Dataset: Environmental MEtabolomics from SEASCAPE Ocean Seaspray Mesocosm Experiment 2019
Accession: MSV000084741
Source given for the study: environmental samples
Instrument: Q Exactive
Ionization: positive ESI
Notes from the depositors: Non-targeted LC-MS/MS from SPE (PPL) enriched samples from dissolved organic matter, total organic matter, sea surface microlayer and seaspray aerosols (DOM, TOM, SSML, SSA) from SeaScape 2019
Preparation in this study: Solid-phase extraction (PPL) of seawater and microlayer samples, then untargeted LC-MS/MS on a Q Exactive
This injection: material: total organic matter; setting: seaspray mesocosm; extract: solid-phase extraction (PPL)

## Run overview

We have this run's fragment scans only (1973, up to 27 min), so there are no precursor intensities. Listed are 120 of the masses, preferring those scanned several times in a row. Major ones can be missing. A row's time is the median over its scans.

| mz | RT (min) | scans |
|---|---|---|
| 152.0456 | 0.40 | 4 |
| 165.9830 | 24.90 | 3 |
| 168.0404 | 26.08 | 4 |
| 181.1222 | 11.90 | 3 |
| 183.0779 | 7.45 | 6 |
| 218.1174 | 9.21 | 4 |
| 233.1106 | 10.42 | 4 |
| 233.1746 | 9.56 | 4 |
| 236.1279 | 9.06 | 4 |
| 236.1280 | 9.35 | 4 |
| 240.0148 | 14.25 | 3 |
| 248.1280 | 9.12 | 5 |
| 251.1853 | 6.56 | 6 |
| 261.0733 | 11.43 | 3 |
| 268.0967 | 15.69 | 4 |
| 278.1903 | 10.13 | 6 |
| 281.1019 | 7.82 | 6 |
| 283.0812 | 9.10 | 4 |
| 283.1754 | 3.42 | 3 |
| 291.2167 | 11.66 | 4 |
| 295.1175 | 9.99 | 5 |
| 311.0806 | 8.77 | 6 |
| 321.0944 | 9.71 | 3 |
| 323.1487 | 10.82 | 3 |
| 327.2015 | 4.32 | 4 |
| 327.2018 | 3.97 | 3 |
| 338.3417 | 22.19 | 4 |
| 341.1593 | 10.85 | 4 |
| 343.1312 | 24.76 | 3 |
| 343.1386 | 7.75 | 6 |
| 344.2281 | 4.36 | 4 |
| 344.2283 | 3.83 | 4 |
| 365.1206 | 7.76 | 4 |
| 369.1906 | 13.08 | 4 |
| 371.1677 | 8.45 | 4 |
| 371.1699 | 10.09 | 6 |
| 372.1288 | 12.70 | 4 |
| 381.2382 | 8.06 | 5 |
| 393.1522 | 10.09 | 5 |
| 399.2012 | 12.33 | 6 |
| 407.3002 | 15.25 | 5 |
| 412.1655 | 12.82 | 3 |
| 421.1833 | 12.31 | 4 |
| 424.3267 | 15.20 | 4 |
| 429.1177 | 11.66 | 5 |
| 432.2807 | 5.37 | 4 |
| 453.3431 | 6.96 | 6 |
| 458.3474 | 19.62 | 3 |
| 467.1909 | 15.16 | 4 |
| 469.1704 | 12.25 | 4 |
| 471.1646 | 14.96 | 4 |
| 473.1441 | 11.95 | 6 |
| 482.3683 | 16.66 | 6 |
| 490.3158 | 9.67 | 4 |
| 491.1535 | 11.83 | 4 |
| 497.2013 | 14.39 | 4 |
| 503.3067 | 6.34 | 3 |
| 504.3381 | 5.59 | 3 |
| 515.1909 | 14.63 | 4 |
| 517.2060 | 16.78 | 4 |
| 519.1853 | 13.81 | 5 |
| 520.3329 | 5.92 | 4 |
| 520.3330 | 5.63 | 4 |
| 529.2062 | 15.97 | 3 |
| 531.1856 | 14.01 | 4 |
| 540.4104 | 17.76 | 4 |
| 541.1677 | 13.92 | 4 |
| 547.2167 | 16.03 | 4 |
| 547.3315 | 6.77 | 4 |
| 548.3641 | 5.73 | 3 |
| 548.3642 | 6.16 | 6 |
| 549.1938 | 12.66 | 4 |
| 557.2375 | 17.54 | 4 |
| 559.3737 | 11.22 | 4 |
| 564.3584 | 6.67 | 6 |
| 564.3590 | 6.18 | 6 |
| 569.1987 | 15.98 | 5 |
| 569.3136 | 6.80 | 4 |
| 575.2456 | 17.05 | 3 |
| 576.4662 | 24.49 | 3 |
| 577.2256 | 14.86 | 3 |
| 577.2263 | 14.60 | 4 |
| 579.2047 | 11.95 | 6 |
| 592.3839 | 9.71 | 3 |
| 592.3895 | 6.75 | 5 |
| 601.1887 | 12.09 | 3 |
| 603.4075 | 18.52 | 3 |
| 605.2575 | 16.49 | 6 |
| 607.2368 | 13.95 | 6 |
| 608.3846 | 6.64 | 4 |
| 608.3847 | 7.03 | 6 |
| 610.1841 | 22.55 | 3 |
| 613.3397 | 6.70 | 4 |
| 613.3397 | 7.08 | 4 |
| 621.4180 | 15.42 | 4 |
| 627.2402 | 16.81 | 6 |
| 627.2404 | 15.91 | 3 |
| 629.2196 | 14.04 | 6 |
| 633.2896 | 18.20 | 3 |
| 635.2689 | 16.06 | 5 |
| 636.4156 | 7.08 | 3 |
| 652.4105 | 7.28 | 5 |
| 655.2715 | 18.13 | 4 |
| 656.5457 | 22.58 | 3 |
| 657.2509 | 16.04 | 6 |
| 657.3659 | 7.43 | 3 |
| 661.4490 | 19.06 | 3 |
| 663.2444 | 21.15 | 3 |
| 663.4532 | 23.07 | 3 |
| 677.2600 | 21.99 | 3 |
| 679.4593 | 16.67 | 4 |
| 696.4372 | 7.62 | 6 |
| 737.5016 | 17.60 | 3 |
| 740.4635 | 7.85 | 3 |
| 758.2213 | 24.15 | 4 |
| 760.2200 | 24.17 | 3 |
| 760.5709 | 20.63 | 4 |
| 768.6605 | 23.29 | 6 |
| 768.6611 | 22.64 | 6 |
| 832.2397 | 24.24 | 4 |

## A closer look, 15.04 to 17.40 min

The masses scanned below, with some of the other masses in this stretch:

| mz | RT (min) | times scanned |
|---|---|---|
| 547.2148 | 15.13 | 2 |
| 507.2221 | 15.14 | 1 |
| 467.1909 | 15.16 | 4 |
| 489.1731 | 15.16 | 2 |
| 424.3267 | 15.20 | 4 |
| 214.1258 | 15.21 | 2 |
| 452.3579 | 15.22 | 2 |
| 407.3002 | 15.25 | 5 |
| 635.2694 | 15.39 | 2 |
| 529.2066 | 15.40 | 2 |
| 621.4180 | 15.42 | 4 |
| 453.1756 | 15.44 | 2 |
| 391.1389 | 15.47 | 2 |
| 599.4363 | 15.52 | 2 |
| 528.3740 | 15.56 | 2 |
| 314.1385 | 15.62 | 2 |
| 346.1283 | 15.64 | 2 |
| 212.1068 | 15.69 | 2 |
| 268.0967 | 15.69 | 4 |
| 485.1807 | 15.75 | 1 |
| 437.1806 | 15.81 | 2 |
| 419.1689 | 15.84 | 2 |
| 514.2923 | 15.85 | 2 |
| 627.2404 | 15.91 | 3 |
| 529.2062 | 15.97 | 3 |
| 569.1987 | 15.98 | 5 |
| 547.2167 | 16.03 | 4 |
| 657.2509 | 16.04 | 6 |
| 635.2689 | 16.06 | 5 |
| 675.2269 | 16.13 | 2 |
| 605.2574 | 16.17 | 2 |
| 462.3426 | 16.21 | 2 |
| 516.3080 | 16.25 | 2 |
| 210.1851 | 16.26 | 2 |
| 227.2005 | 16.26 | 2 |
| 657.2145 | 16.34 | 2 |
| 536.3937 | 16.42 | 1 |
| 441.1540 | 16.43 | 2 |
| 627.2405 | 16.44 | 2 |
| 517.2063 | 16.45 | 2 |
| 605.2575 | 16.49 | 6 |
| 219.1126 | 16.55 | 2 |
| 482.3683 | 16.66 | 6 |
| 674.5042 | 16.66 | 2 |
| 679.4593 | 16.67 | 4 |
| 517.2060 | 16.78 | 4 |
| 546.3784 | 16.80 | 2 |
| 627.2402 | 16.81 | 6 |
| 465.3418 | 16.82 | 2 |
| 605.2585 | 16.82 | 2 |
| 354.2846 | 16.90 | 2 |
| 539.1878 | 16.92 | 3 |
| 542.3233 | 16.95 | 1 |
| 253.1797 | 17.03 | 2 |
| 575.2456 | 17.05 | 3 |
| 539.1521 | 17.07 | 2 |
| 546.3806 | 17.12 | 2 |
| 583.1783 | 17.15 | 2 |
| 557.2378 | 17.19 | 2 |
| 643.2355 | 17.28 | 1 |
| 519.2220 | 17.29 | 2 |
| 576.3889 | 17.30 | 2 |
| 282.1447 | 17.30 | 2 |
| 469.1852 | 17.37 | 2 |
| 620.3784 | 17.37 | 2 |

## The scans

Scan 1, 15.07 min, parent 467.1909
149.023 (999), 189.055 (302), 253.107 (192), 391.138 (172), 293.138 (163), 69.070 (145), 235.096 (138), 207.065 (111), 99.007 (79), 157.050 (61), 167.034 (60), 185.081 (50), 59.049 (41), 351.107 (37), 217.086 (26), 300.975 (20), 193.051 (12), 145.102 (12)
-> Composition C23H31O10+; not identified further.
Annotated peaks:
- 59.049 = C3H7O+
- 69.070 = C5H9+
- 99.007 = C4H3O3+
- 149.023 = C8H5O3+
- 157.050 = C7H9O4+
- 167.034 = C8H7O4+
- 185.081 = C9H13O4+
- 189.055 = C11H9O3+
- 207.065 = C11H11O4+
- 235.096 = C13H15O4+
- 253.107 = C13H17O5+
- 293.138 = C16H21O5+ (C7H10O5 lost)
- 391.138 = C20H23O8+ (C3H8O2 lost)

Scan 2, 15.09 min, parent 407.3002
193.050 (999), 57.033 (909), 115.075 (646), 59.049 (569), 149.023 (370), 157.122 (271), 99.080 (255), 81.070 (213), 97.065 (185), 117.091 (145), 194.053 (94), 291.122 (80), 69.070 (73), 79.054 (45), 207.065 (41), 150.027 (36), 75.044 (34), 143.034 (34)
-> C21H43O7+; most likely C21H42O7 as [M+H]+. No structure assigned. Class: Organooxygen compounds.
Possible structures (probability):
- C=CCOCC(C)OCC(C)OCC(C)OCC(C)OCC(C)OCC(C)O as [M+H]+, p=49%
- PPG (7), CC(O)COC(C)COC(C)COC(C)COC(C)COC(C)COC(C)CO as [M+H-H2O]+, p=4%
- other, p=47%
Annotated peaks:
- 57.033 = C3H5O+
- 59.049 = C3H7O+
- 69.070 = C5H9+
- 79.054 = C6H7+
- 81.070 = C6H9+
- 97.065 = C6H9O+
- 99.080 = C6H11O+
- 115.075 = C6H11O2+
- 117.091 = C6H13O2+
- 157.122 = C9H17O2+

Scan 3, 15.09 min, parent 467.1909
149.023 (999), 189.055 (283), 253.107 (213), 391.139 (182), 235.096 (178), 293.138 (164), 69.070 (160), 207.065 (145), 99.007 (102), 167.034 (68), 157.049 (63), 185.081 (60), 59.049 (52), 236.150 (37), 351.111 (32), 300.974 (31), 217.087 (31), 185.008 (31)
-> Composition C23H31O10+; not identified further.
Annotated peaks:
- 59.049 = C3H7O+
- 69.070 = C5H9+
- 99.007 = C4H3O3+
- 149.023 = C8H5O3+
- 157.049 = C7H9O4+
- 167.034 = C8H7O4+
- 185.081 = C9H13O4+
- 189.055 = C11H9O3+
- 207.065 = C11H11O4+
- 235.096 = C13H15O4+
- 253.107 = C13H17O5+
- 293.138 = C16H21O5+ (C7H10O5 lost)
- 391.139 = C20H23O8+ (C3H8O2 lost)

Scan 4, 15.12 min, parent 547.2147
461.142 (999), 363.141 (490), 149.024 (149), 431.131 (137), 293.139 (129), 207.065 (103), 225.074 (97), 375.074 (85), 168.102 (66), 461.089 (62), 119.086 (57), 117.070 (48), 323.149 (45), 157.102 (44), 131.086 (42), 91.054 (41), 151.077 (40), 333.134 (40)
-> C26H36NaO11+; most likely C26H36O11 as [M+Na]+. No structure assigned.
Annotated peaks:
- 91.054 = C7H7+
- 117.070 = C9H9+
- 119.086 = C9H11+
- 131.086 = C10H11+
- 149.024 = C8H5O3+
- 157.102 = C12H13+
- 207.065 = C11H11O4+
- 225.074 = C9H14NaO5+
- 293.139 = C16H21O5+
- 323.149 = C17H23O6+
- 363.141 = C17H24NaO7+ (C9H12O4 lost)
- 431.131 = C20H24NaO9+ (C6H12O2 lost)
- 461.142 = C21H26NaO10+ (C5H10O lost)

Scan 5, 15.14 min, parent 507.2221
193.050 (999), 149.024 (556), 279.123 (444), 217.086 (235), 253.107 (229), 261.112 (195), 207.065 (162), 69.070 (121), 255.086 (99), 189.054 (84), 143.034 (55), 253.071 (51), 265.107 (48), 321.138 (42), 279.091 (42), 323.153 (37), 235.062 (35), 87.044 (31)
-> Best ion formula, uncertain: C26H35O10+.
Annotated peaks:
- 69.070 = C5H9+
- 143.034 = C6H7O4+
- 149.024 = C8H5O3+
- 189.054 = C11H9O3+
- 193.050 = C10H9O4+
- 207.065 = C11H11O4+
- 217.086 = C13H13O3+
- 253.071 = C12H13O6+
- 253.107 = C13H17O5+
- 255.086 = C12H15O6+
- 261.112 = C15H17O4+
- 265.107 = C14H17O5+
- 279.123 = C15H19O5+

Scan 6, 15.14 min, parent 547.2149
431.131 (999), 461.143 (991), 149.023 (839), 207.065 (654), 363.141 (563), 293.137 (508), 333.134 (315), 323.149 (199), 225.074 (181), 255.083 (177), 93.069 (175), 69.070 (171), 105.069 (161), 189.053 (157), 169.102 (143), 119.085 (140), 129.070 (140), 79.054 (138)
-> C26H36NaO11+; most likely C26H36O11 as [M+Na]+. No structure assigned.
Annotated peaks:
- 69.070 = C5H9+
- 79.054 = C6H7+
- 93.069 = C7H9+
- 105.069 = C8H9+
- 119.085 = C9H11+
- 129.070 = C10H9+
- 149.023 = C8H5O3+
- 169.102 = C13H13+
- 207.065 = C11H11O4+
- 225.074 = C9H14NaO5+
- 323.149 = C17H23O6+
- 333.134 = C18H21O6+
- 363.141 = C17H24NaO7+ (C9H12O4 lost)
- 431.131 = C20H24NaO9+ (C6H12O2 lost)

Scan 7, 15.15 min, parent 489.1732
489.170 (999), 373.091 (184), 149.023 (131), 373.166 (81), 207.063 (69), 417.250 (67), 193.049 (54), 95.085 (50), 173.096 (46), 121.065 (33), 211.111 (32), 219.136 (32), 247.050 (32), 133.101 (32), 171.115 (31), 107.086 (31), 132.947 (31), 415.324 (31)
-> Best ion formula, uncertain: C23H30NaO10+.
Possible structures for C23H30O10 [M+Na]+ (probability):
- CC(=O)OCC12CC(OC(C)=O)C(C)=CC1OC1C(OC(C)=O)C(OC(C)=O)C2(C)C12CO2, p=21%
- other, p=79%
Annotated peaks:
- 95.085 = C7H11+
- 107.086 = C8H11+
- 121.065 = C8H9O+
- 133.101 = C10H13+
- 149.023 = C8H5O3+
- 173.096 = C12H13O+
- 193.049 = C10H9O4+
- 207.063 = C9H12NaO4+
- 211.111 = C15H15O+
- 219.136 = C12H20NaO2+
- 373.166 = C21H25O6+ (C2H5NaO4 lost)
- 489.170 = precursor

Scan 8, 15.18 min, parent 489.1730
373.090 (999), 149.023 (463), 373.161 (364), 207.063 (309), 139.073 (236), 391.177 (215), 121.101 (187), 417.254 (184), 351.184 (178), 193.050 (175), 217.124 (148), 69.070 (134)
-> C23H30NaO10+; most likely C23H30O10 as [M+Na]+. No structure assigned.
Annotated peaks:
- 69.070 = C5H9+
- 121.101 = C9H13+
- 139.073 = C6H12NaO2+
- 149.023 = C8H5O3+
- 193.050 = C10H9O4+
- 207.063 = C9H12NaO4+
- 373.090 = C17H18NaO8+ (C6H12O2 lost)

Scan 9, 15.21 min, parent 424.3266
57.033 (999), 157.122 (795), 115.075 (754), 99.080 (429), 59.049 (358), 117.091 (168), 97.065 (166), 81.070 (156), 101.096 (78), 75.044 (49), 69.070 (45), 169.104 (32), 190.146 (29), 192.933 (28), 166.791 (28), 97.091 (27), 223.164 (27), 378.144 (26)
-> Appears at about the same time as scan 2, and together they fit one molecule, C21H42O7, as [M+H]+ there and [M+NH4]+ here. [M+NH4]+ of C21H42O7; best candidate, uncertain: C=CCOCC(C)OCC(C)OCC(C)OCC(C)OCC(C)OCC(C)O. Class: Organooxygen compounds.
Possible structures for C21H42O7 [M+NH4]+ (probability):
- C=CCOCC(C)OCC(C)OCC(C)OCC(C)OCC(C)OCC(C)O, p=62%
- C=CCOC(C)COC(C)COC(C)COC(C)COC(C)COC(C)CO (in silico), p=3%
- other, p=35%
Annotated peaks:
- 57.033 = C3H5O+
- 59.049 = C3H7O+
- 69.070 = C5H9+
- 75.044 = C3H7O2+
- 81.070 = C6H9+
- 97.065 = C6H9O+
- 99.080 = C6H11O+
- 101.096 = C6H13O+
- 115.075 = C6H11O2+
- 117.091 = C6H13O2+
- 157.122 = C9H17O2+

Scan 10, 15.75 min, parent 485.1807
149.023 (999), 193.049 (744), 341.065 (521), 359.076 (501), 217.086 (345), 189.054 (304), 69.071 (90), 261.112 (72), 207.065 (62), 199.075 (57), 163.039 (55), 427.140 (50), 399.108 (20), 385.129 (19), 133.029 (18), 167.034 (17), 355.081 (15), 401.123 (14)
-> C26H29O9+; most likely C26H28O9 as [M+H]+. No structure assigned.
Annotated peaks:
- 69.071 = C5H9+
- 149.023 = C8H5O3+
- 163.039 = C9H7O3+
- 189.054 = C11H9O3+
- 193.049 = C10H9O4+
- 199.075 = C13H11O2+
- 207.065 = C11H11O4+
- 217.086 = C13H13O3+
- 261.112 = C15H17O4+
- 341.065 = C18H13O7+ (C8H16O2 lost)
- 359.076 = C18H15O8+ (C8H14O lost)

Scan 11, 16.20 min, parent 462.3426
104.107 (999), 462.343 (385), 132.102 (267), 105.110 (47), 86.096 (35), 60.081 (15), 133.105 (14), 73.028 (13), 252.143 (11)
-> Composition C24H48NO7+; not identified further.
Annotated peaks:
- 104.107 = C5H14NO+
- 132.102 = C6H14NO2+
- 462.343 = precursor

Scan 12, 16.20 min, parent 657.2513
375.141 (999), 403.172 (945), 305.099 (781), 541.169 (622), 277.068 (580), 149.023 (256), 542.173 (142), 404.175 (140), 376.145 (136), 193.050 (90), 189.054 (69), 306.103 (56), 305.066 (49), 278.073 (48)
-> C32H42NaO13+; most likely C32H42O13 as [M+Na]+. No structure assigned.
Annotated peaks:
- 149.023 = C8H5O3+
- 189.054 = C11H9O3+
- 193.050 = C10H9O4+
- 277.068 = C12H14NaO6+
- 305.066 = C15H13O7+
- 305.099 = C14H18NaO6+
- 375.141 = C18H24NaO7+
- 403.172 = C20H28NaO7+
- 541.169 = C26H30NaO11+ (C6H12O2 lost)

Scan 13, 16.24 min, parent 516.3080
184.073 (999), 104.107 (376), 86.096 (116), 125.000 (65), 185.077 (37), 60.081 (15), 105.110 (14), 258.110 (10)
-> Lipid: LPC 18:4 (C26H46NO7P, [M+H]+). Double-bond position and branching are not determined.
Annotated peaks:
- 86.096 = C5H12N+
- 104.107 = C5H14NO+
- 125.000 = C2H6O4P+
- 184.073 = C5H15NO4P+

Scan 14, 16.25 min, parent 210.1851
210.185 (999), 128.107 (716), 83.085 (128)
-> C13H24NO+; most likely C13H23NO as [M+H]+. No structure assigned.
Possible structures for C13H23NO [M+H]+ (probability):
- N,N-dicyclohexylformamide, O=CN(C1CCCCC1)C1CCCCC1, p=40%
- N-cyclohexylcyclohexanecarboxamide, O=C(NC1CCCCC1)C1CCCCC1, p=7%
- other, p=53%
Annotated peaks:
- 83.085 = C6H11+ (C7H13NO lost)
- 128.107 = C7H14NO+ (C6H10 lost)
- 210.185 = precursor

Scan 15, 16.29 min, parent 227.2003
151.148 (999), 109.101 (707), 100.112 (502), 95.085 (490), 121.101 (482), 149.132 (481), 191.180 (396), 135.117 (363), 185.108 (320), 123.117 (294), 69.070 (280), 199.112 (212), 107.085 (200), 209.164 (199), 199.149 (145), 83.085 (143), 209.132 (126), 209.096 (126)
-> C14H27O2+; most likely C14H26O2 as [M+H]+. No structure assigned.
Annotated peaks:
- 69.070 = C5H9+ (C9H18O2 lost)
- 83.085 = C6H11+ (C8H16O2 lost)
- 95.085 = C7H11+ (C7H16O2 lost)
- 107.085 = C8H11+
- 109.101 = C8H13+ (C6H14O2 lost)
- 121.101 = C9H13+
- 123.117 = C9H15+ (C5H12O2 lost)
- 149.132 = C11H17+
- 151.148 = C11H19+ (C3H8O2 lost)
- 191.180 = C14H23+ (2 H2O lost)

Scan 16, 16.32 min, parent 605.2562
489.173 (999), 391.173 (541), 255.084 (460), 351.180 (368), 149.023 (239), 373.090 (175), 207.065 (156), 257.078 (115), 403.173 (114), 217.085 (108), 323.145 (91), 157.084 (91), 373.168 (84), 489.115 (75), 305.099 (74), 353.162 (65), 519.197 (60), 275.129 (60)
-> C29H42NaO12+; most likely C29H42O12 as [M+Na]+. No structure assigned.
Annotated peaks:
- 149.023 = C8H5O3+
- 157.084 = C6H14NaO3+
- 207.065 = C11H11O4+
- 217.085 = C13H13O3+
- 255.084 = C10H16NaO6+
- 257.078 = C13H14NaO4+
- 305.099 = C14H18NaO6+
- 323.145 = C15H24NaO6+
- 351.180 = C19H27O6+
- 373.090 = C17H18NaO8+
- 391.173 = C19H28NaO7+
- 403.173 = C20H28NaO7+
- 489.173 = C23H30NaO10+ (C6H12O2 lost)

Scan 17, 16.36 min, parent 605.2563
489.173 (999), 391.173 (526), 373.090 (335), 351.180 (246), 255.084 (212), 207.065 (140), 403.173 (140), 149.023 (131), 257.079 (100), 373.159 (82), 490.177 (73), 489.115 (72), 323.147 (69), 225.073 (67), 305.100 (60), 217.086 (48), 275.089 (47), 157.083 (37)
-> C29H42NaO12+; most likely C29H42O12 as [M+Na]+. No structure assigned.
Annotated peaks:
- 149.023 = C8H5O3+
- 207.065 = C11H11O4+
- 217.086 = C13H13O3+
- 225.073 = C9H14NaO5+
- 255.084 = C10H16NaO6+
- 257.079 = C13H14NaO4+
- 275.089 = C13H16NaO5+
- 305.100 = C14H18NaO6+
- 323.147 = C15H24NaO6+
- 351.180 = C19H27O6+
- 373.090 = C17H18NaO8+
- 391.173 = C19H28NaO7+
- 403.173 = C20H28NaO7+
- 489.173 = C23H30NaO10+ (C6H12O2 lost)

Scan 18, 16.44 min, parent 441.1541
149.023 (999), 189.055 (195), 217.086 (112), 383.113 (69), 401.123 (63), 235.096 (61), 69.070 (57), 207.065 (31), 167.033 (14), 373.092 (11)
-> Composition C24H25O8+; not identified further. Class: Benzene and substituted derivatives.
Annotated peaks:
- 69.070 = C5H9+
- 149.023 = C8H5O3+
- 189.055 = C11H9O3+
- 217.086 = C13H13O3+
- 235.096 = C13H15O4+
- 383.113 = C21H19O7+ (C3H6O lost)
- 401.123 = C21H21O8+ (C3H4 lost)

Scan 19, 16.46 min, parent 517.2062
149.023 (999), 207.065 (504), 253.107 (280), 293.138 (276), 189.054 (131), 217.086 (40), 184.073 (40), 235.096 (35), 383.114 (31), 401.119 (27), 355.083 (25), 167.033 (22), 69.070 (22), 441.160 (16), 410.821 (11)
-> Composition C27H33O10+; not identified further.
Annotated peaks:
- 149.023 = C8H5O3+
- 189.054 = C11H9O3+
- 207.065 = C11H11O4+
- 253.107 = C13H17O5+
- 293.138 = C16H21O5+

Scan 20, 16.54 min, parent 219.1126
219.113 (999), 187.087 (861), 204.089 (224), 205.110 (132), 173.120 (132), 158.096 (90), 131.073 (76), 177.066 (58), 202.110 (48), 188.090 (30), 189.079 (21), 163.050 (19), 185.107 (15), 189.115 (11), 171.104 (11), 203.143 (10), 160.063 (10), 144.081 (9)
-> C12H15N2O2+; most likely C12H14N2O2 as [M+H]+. No structure assigned.
Possible structures for C12H14N2O2 [M+H]+ (probability):
- 2,2,4-trimethyl-6-nitro-1H-quinoline, CC1=CC(C)(C)Nc2ccc([N+](=O)[O-])cc21, p=31%
- 2,2,4-trimethyl-7-nitro-1H-quinoline, CC1=CC(C)(C)Nc2cc([N+](=O)[O-])ccc21, p=21%
- 1,3,3-trimethyl-2-methylidene-5-nitroindole, C=C1N(C)c2ccc([N+](=O)[O-])cc2C1(C)C, p=6%
- other, p=42%
Annotated peaks:
- 158.096 = C11H12N+ (CH3NO2 lost)
- 177.066 = C9H9N2O2+ (C3H6 lost)
- 187.087 = C11H11N2O+ (CH4O lost)
- 204.089 = C11H12N2O2+•
- 219.113 = precursor

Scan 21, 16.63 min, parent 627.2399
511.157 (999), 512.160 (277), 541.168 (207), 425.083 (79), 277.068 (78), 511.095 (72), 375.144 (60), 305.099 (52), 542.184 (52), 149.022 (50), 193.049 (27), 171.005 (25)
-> C31H40NaO12+; most likely C31H40O12 as [M+Na]+. No structure assigned.
Annotated peaks:
- 149.022 = C8H5O3+
- 277.068 = C12H14NaO6+
- 305.099 = C14H18NaO6+
- 375.144 = C20H23O7+
- 425.083 = C20H18NaO9+
- 511.157 = C25H28NaO10+ (C6H12O2 lost)
- 541.168 = C26H30NaO11+ (C5H10O lost)

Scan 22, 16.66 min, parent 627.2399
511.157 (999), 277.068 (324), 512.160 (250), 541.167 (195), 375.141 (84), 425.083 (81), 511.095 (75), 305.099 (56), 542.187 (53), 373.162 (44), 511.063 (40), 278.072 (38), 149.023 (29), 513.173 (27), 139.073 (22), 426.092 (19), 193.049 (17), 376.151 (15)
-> C31H40NaO12+; most likely C31H40O12 as [M+Na]+. No structure assigned.
Annotated peaks:
- 277.068 = C12H14NaO6+
- 305.099 = C14H18NaO6+
- 373.162 = C19H26NaO6+
- 375.141 = C18H24NaO7+
- 425.083 = C20H18NaO9+
- 511.157 = C25H28NaO10+ (C6H12O2 lost)
- 541.167 = C26H30NaO11+ (C5H10O lost)

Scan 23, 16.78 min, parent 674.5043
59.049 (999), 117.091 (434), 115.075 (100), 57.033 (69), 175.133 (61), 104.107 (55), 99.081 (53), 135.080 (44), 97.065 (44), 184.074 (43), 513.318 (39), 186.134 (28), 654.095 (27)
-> Best structure, with high confidence: PPG (11), CC(O)COC(C)COC(C)COC(C)COC(C)COC(C)COC(C)COC(C)COC(C)COC(C)COC(C)CO (C33H68O12, [M+NH4]+). Class: Organooxygen compounds.
Possible structures for C33H68O12 [M+NH4]+ (probability):
- PPG (11), CC(O)COC(C)COC(C)COC(C)COC(C)COC(C)COC(C)COC(C)COC(C)COC(C)COC(C)CO, p=93%
- other, p=7%
Annotated peaks:
- 57.033 = C3H5O+
- 59.049 = C3H7O+
- 97.065 = C6H9O+
- 99.081 = C6H11O+
- 115.075 = C6H11O2+
- 117.091 = C6H13O2+
- 135.080 = C9H11O+
- 175.133 = C9H19O3+

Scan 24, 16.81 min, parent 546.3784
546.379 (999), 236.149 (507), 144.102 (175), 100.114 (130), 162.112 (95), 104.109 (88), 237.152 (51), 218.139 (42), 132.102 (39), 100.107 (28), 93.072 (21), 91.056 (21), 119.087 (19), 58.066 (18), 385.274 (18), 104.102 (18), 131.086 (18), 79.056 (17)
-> [M+H]+ of LDGTS 22:6, C32H51NO6 (rule-based lipid annotation).
Annotated peaks:
- 132.102 = C6H14NO2+
- 144.102 = C7H14NO2+
- 162.112 = C7H16NO3+
- 218.139 = C10H20NO4+
- 236.149 = C10H22NO5+
- 546.379 = precursor

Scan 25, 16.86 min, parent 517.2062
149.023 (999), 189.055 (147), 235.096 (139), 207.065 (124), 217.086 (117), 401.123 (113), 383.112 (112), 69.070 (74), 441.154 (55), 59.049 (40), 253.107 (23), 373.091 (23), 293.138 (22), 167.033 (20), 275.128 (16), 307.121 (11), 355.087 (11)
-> Best ion formula, uncertain: C27H33O10+.
Annotated peaks:
- 69.070 = C5H9+
- 149.023 = C8H5O3+
- 189.055 = C11H9O3+
- 207.065 = C11H11O4+
- 217.086 = C13H13O3+
- 235.096 = C13H15O4+
- 383.112 = C21H19O7+ (C6H14O3 lost)
- 401.123 = C21H21O8+ (C6H12O2 lost)
- 441.154 = C24H25O8+ (C3H8O2 lost)

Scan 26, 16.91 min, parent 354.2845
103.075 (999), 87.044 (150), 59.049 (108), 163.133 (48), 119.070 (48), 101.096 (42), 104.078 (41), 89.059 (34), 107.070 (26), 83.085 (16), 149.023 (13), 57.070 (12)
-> C17H40NO6+; most likely C17H36O6 as [M+NH4]+. No structure assigned.
Possible structures for C17H36O6 [M+NH4]+ (probability):
- CCCCOCCOCCOCOCCOCCOCCCC, p=42%
- other, p=58%
Annotated peaks:
- 59.049 = C3H7O+
- 87.044 = C4H7O2+
- 101.096 = C6H13O+
- 103.075 = C5H11O2+
- 119.070 = C5H11O3+
- 163.133 = C8H19O3+ (C9H21NO3 lost)

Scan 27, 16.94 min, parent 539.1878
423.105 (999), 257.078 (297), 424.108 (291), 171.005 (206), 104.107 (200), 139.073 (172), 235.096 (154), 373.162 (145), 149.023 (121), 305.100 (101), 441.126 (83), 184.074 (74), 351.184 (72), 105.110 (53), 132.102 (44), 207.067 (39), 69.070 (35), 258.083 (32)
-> C27H32NaO10+; most likely C27H32O10 as [M+Na]+. No structure assigned. Class: Benzene and substituted derivatives.
Annotated peaks:
- 139.073 = C6H12NaO2+
- 149.023 = C8H5O3+
- 235.096 = C13H15O4+
- 257.078 = C13H14NaO4+
- 305.100 = C14H18NaO6+
- 373.162 = C19H26NaO6+ (C8H6O4 lost)
- 423.105 = C21H20NaO8+ (C6H12O2 lost)

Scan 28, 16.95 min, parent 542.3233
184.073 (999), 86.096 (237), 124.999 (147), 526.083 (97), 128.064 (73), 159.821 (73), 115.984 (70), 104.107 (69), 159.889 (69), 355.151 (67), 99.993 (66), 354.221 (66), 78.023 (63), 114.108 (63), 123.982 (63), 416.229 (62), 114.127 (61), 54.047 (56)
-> lysophosphatidylcholine; LPC 20:5; C28H48NO7P; [M+H]+.
Annotated peaks:
- 86.096 = C5H12N+
- 104.107 = C5H14NO+
- 114.127 = C7H16N+
- 124.999 = C2H6O4P+
- 184.073 = C5H15NO4P+

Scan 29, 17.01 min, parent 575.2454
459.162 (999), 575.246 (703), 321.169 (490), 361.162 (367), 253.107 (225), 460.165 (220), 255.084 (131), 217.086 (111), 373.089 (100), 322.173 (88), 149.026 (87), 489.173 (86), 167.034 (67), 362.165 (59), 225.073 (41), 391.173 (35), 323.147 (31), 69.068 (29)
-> C28H40NaO11+; most likely C28H40O11 as [M+Na]+. No structure assigned.
Annotated peaks:
- 167.034 = C8H7O4+
- 217.086 = C13H13O3+
- 225.073 = C9H14NaO5+
- 253.107 = C13H17O5+
- 255.084 = C10H16NaO6+
- 321.169 = C18H25O5+
- 361.162 = C18H26NaO6+
- 373.089 = C17H18NaO8+
- 459.162 = C22H28NaO9+ (C6H12O2 lost)
- 489.173 = C23H30NaO10+ (C5H10O lost)
- 575.246 = precursor

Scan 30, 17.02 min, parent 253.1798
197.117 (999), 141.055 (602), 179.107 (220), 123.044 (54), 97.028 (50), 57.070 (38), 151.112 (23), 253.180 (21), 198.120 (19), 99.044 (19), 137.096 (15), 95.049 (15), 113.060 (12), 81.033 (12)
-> C15H25O3+; most likely C15H24O3 as [M+H]+. No structure assigned.
Possible structures for C15H24O3 [M+H]+ (probability):
- 5,7-ditert-butyl-8-oxabicyclo[3.2.1]octane-3,6-dione, CC(C)(C)C1C(=O)C2(C(C)(C)C)CC(=O)CC1O2, p=9%
- CC(C)(C)CC(=O)C=CC=CC(=O)OC(C)(C)C (in silico), p=4%
- other, p=87%
Annotated peaks:
- 97.028 = C5H5O2+ (C10H20O lost)
- 123.044 = C7H7O2+ (C8H18O lost)
- 141.055 = C7H9O3+ (C8H16 lost)
- 179.107 = C11H15O2+ (C4H10O lost)
- 197.117 = C11H17O3+ (C4H8 lost)
- 253.180 = precursor

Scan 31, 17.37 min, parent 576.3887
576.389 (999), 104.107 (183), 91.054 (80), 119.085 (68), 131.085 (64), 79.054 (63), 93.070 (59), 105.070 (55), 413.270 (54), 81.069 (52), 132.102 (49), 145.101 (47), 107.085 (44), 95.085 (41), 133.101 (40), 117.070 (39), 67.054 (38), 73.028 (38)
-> Composition C33H54NO7+; not identified further.
Annotated peaks:
- 67.054 = C5H7+
- 73.028 = C3H5O2+
- 79.054 = C6H7+
- 81.069 = C6H9+
- 91.054 = C7H7+
- 93.070 = C7H9+
- 95.085 = C7H11+
- 104.107 = C5H14NO+
- 105.070 = C8H9+
- 107.085 = C8H11+
- 117.070 = C9H9+
- 119.085 = C9H11+
- 131.085 = C10H11+
- 132.102 = C6H14NO2+
- 133.101 = C10H13+
- 145.101 = C11H13+
- 576.389 = precursor

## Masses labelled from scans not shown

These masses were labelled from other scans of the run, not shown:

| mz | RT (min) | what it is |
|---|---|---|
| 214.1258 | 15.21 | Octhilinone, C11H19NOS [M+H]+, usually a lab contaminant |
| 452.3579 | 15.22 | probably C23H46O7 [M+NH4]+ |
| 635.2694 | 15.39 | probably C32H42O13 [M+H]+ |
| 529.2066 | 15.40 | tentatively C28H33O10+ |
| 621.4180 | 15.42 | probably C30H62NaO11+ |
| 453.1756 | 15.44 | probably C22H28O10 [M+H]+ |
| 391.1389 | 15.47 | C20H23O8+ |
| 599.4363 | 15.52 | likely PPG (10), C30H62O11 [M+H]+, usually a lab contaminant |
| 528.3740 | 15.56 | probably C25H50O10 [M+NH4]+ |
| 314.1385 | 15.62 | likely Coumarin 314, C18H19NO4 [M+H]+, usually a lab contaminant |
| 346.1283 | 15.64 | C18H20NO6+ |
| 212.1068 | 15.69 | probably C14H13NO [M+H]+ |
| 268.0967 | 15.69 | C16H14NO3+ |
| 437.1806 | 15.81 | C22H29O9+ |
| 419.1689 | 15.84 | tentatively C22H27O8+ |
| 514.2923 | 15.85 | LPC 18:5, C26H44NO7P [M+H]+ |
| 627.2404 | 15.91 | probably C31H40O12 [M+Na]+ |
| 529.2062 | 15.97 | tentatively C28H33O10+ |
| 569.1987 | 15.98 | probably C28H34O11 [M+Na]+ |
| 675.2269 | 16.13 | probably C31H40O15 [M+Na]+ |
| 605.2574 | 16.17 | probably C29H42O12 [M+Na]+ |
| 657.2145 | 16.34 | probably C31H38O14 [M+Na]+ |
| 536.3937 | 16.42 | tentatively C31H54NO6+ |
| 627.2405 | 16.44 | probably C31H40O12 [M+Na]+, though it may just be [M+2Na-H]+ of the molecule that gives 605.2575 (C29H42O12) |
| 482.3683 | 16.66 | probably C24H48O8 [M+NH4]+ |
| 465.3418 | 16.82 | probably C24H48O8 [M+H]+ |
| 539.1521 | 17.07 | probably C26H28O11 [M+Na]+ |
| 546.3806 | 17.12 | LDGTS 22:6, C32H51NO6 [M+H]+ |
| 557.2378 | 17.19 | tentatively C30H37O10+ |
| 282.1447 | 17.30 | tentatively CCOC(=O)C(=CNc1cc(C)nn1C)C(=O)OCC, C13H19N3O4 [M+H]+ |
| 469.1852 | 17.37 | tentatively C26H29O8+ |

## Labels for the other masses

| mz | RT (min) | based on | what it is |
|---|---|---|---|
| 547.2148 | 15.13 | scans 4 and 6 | probably C26H36O11 [M+Na]+ |
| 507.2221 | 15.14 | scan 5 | tentatively C26H35O10+ |
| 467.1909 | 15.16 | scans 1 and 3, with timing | probably [M+H]+ of the molecule that gives 489.1731 (C23H30O10) |
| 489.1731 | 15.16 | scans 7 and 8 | probably C23H30O10 [M+Na]+ |
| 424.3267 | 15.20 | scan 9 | tentatively C=CCOCC(C)OCC(C)OCC(C)OCC(C)OCC(C)OCC(C)O, C21H42O7 [M+NH4]+, usually a lab contaminant |
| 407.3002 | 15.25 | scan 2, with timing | probably [M+H]+ of the molecule that gives 424.3267 (tentatively C=CCOCC(C)OCC(C)OCC(C)OCC(C)OCC(C)OCC(C)O), usually a lab contaminant |
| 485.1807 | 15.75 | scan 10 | probably C26H28O9 [M+H]+ |
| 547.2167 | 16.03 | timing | probably [M+H]+ of the molecule that gives 569.1987 (C28H34O11) |
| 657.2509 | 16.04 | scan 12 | probably C32H42O13 [M+Na]+ |
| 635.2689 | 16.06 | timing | probably [M+H]+ of the molecule that gives 657.2509 (C32H42O13) |
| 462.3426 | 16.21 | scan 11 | C24H48NO7+ |
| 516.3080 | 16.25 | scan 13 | LPC 18:4, C26H46NO7P [M+H]+ |
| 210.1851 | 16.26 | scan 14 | probably C13H23NO [M+H]+ |
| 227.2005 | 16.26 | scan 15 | probably C14H26O2 [M+H]+ |
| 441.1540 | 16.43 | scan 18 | C24H25O8+ |
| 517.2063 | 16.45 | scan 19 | C27H33O10+ |
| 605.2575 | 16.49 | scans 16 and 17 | probably C29H42O12 [M+Na]+ |
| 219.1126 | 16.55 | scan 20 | probably C12H14N2O2 [M+H]+ |
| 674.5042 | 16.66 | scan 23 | PPG (11), C33H68O12 [M+NH4]+, usually a lab contaminant |
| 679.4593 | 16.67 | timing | probably [M+Na]+ of the molecule that gives 674.5042 (PPG (11)), usually a lab contaminant |
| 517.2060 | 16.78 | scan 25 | tentatively C27H33O10+ |
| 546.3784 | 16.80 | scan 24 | LDGTS 22:6, C32H51NO6 [M+H]+ |
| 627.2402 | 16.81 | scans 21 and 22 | probably C31H40O12 [M+Na]+ |
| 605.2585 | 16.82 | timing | probably [M+H]+ of the molecule that gives 627.2402 (C31H40O12) |
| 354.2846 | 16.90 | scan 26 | probably C17H36O6 [M+NH4]+ |
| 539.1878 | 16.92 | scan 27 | probably C27H32O10 [M+Na]+ |
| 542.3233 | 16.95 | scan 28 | LPC 20:5, C28H48NO7P [M+H]+ |
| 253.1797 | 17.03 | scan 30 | probably C15H24O3 [M+H]+ |
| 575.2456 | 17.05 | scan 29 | probably C28H40O11 [M+Na]+ |
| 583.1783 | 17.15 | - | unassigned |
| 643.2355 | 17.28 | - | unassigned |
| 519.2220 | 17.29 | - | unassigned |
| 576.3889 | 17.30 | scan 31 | C33H54NO7+ |
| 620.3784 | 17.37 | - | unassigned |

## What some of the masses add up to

- At 15.16 min, 2 masses probably come from one molecule, C23H30O10: 489.1731 [M+Na]+ and 467.1909 [M+H]+.
- At 15.20 min, 2 masses probably come from one molecule, tentatively C=CCOCC(C)OCC(C)OCC(C)OCC(C)OCC(C)OCC(C)O (C21H42O7), usually a lab contaminant: 424.3267 [M+NH4]+ and 407.3002 [M+H]+.
- At 15.98 min, 2 masses probably come from one molecule, C28H34O11: 569.1987 [M+Na]+ and 547.2167 [M+H]+.
- At 16.04 min, 2 masses probably come from one molecule, C32H42O13: 657.2509 [M+Na]+ and 635.2689 [M+H]+.
- At 16.66 min, 2 masses probably come from one molecule, PPG (11) (C33H68O12), usually a lab contaminant: 674.5042 [M+NH4]+ and 679.4593 [M+Na]+.
- At 16.81 min, 2 masses probably come from one molecule, C31H40O12: 627.2402 [M+Na]+ and 605.2585 [M+H]+.